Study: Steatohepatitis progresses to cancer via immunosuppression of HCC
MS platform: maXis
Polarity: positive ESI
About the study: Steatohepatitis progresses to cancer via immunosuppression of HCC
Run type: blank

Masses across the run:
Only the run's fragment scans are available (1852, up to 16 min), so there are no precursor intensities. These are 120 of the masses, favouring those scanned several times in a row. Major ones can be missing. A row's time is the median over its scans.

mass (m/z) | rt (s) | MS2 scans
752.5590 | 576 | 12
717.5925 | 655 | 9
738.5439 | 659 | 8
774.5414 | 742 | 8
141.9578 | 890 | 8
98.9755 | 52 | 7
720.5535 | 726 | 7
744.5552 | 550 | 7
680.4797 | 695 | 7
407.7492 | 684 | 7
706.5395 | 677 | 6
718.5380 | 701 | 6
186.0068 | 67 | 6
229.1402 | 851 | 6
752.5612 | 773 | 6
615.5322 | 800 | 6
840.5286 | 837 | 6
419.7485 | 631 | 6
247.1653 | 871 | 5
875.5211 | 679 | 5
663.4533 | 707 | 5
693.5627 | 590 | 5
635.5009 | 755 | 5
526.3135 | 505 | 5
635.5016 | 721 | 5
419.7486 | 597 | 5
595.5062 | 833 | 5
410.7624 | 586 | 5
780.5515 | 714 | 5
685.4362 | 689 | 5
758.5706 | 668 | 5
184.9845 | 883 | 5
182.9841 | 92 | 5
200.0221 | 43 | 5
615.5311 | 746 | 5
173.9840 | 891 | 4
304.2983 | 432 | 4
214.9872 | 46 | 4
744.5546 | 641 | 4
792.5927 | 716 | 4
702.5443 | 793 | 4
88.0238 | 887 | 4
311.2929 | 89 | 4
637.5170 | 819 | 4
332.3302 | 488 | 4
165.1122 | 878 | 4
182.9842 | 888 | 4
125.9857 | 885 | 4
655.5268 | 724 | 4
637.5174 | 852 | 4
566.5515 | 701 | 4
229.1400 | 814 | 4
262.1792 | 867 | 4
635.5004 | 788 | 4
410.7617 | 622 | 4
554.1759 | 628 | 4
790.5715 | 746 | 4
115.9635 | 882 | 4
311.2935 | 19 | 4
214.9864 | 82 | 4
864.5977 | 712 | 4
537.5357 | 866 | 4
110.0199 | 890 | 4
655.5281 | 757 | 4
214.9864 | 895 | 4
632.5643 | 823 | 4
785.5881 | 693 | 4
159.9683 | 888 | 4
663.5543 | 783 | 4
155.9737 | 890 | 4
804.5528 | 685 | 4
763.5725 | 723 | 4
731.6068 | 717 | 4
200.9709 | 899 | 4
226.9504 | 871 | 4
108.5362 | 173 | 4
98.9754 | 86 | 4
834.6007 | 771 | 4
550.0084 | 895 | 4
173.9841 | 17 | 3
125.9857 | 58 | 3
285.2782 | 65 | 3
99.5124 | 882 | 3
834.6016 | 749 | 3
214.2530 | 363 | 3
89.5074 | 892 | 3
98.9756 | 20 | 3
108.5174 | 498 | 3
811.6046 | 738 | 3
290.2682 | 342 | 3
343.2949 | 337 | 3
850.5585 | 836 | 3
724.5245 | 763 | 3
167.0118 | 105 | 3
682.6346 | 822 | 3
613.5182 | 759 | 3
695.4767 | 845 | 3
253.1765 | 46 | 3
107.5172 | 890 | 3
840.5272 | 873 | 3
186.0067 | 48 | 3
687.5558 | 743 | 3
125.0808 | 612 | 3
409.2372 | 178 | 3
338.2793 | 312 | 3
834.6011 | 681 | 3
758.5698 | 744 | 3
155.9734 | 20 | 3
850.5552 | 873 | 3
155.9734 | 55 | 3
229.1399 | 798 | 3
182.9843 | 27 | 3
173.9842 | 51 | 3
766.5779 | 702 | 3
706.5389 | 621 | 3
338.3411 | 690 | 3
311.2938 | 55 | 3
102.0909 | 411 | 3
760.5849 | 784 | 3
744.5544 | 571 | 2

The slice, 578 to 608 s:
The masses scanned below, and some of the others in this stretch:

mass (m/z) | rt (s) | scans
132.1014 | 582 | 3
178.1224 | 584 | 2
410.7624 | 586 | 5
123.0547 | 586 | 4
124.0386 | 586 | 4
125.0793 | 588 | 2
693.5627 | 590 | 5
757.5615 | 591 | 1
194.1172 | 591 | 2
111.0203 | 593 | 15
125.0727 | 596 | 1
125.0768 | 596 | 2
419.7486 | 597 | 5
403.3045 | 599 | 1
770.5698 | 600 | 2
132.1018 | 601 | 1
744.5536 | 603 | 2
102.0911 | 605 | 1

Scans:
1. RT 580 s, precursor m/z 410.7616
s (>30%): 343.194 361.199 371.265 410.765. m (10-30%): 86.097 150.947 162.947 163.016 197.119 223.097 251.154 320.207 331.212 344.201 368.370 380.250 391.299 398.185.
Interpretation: No annotation.

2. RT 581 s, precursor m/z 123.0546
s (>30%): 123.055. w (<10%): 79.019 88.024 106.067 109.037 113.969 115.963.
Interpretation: Best ion formula, uncertain: C6H7N2O+. A better scan would help confirm this.

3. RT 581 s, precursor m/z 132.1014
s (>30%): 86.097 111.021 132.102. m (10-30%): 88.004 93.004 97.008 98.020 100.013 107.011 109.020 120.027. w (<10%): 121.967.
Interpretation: The ion is C6H14NO2+. Some main peaks are unassigned, so the spectrum may be mixed.

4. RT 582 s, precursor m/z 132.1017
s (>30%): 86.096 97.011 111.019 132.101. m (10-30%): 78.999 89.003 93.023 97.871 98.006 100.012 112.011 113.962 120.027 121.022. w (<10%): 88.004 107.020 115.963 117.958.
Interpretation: Likely formula C6H13NO2 ([M+H]+, ion C6H14NO2+). Some main peaks are unassigned, so the spectrum may be mixed.

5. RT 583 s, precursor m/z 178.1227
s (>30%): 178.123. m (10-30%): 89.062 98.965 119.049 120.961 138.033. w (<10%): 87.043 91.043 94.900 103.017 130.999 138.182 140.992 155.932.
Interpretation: The ion is C11H16NO+. A better scan would help confirm this.

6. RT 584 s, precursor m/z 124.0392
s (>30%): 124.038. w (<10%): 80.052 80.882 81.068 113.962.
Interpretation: The ion is C6H6NO2+. A better scan would help confirm this.

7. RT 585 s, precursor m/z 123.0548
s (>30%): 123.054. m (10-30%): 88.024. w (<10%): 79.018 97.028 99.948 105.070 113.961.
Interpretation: Best ion formula, uncertain: C6H7N2O+. A better scan would help confirm this.

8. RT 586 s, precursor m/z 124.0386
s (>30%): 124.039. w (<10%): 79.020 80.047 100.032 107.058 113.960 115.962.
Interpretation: The ion is C6H6NO2+. A better scan would help confirm this.

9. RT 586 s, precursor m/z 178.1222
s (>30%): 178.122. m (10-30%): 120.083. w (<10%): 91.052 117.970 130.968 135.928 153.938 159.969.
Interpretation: Best ion formula, uncertain: C11H16NO+. A better scan would help confirm this.

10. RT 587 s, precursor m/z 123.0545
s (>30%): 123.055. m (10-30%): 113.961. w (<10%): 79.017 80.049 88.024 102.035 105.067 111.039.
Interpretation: Best ion formula, uncertain: C6H7N2O+. A better scan would help confirm this.

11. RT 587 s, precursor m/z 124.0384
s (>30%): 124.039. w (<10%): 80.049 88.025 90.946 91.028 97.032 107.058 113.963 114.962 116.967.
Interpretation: The ion is C6H6NO2+. A better scan would help confirm this.

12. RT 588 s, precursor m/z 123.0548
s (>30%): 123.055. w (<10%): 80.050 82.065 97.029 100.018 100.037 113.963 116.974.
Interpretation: Best ion formula, uncertain: C6H7N2O+. A better scan would help confirm this.

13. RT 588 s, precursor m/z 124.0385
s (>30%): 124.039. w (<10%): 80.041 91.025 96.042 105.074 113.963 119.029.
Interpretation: The ion is C6H6NO2+. A better scan would help confirm this.

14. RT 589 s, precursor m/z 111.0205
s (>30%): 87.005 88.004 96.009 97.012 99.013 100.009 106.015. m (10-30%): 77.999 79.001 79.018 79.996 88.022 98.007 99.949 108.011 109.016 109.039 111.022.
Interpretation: No annotation.

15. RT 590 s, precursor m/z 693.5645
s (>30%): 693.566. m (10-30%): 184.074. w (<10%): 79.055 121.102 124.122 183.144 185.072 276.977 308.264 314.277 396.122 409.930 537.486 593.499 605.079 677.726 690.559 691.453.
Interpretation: Unassigned.

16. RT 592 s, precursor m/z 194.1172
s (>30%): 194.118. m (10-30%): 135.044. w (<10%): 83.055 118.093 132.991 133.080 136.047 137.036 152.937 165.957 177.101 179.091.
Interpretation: Best ion formula, uncertain: C11H16NO2+.

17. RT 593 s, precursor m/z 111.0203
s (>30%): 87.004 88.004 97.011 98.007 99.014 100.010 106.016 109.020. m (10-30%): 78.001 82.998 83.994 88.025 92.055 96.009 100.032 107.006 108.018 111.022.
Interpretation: Not annotated.

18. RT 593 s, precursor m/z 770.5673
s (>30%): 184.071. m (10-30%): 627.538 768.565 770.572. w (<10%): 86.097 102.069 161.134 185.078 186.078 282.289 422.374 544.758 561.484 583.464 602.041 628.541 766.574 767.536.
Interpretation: Best ion formula, uncertain: C43H81NO8P+.
Assigned peaks: 184.071 C5H15NO4P+; 627.538 C41H71O4+; 628.541 C37H75NO4P+; 770.572 C43H81NO8P+ precursor

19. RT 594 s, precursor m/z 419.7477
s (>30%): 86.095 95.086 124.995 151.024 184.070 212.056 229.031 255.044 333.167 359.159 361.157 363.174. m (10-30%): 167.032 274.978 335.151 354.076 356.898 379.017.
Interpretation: Not annotated.

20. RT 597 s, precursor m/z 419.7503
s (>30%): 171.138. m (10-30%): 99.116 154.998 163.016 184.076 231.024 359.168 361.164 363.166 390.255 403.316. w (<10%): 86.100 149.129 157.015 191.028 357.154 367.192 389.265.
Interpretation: No annotation.

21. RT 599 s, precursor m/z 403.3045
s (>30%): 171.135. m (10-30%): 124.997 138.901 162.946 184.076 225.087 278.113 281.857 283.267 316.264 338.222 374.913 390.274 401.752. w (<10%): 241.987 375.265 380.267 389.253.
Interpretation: Best ion formula, uncertain: C22H43O6+. A better scan would help confirm this. Some main peaks are unassigned, so the spectrum may be mixed.

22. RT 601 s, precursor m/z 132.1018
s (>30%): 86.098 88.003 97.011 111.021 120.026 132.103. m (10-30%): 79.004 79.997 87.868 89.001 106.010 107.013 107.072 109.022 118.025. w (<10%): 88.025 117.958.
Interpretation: Tentatively Leucine, CC(C)CC(N)C(=O)O or a related isomer (C6H13NO2, [M+H]+). Some main peaks are unassigned, so the spectrum may be mixed.

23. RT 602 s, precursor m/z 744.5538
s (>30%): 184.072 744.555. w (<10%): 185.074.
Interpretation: The ion is C41H79NO8P+. Confidence 1.00.
Assigned peaks: 184.072 C5H15NO4P+; 744.555 C41H79NO8P+ precursor

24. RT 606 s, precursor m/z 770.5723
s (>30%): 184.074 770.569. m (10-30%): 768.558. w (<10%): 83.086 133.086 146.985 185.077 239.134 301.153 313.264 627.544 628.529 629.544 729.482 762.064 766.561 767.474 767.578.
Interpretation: Best ion formula, uncertain: C43H81NO8P+.
Assigned peaks: 146.985 C4H4O4P+; 627.544 C38H76O4P+; 628.529 C40H70NO4+; 770.569 C43H81NO8P+ precursor

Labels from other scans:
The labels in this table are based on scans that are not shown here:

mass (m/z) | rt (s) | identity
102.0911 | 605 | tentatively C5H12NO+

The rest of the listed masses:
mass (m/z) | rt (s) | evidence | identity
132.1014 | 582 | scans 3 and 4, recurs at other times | probably C6H13NO2 [M+H]+ (the spectrum may be mixed) (perhaps background, or a peak's tail)
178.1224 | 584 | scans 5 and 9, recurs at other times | probably C11H16NO+ (perhaps background, or a peak's tail)
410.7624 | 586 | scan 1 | unknown
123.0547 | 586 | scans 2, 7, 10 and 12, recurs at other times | tentatively C6H7N2O+ (perhaps background, or a peak's tail)
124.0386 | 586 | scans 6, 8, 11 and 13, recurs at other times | probably C6H6NO2+ (perhaps background, or a peak's tail)
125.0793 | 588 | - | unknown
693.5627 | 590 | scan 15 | unknown
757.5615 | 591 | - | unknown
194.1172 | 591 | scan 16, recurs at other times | tentatively C11H16NO2+ (perhaps background, or a peak's tail)
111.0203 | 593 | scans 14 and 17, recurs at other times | unknown (perhaps background, or a peak's tail)
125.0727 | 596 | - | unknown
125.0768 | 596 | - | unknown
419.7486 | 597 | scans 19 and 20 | unknown
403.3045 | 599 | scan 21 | tentatively C22H43O6+ (the spectrum may be mixed)
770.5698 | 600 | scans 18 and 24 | tentatively C43H81NO8P+
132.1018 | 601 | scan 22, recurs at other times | tentatively Leucine or an isomer, C6H13NO2 [M+H]+ (the spectrum may be mixed) (perhaps background, or a peak's tail)
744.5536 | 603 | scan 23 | C41H79NO8P+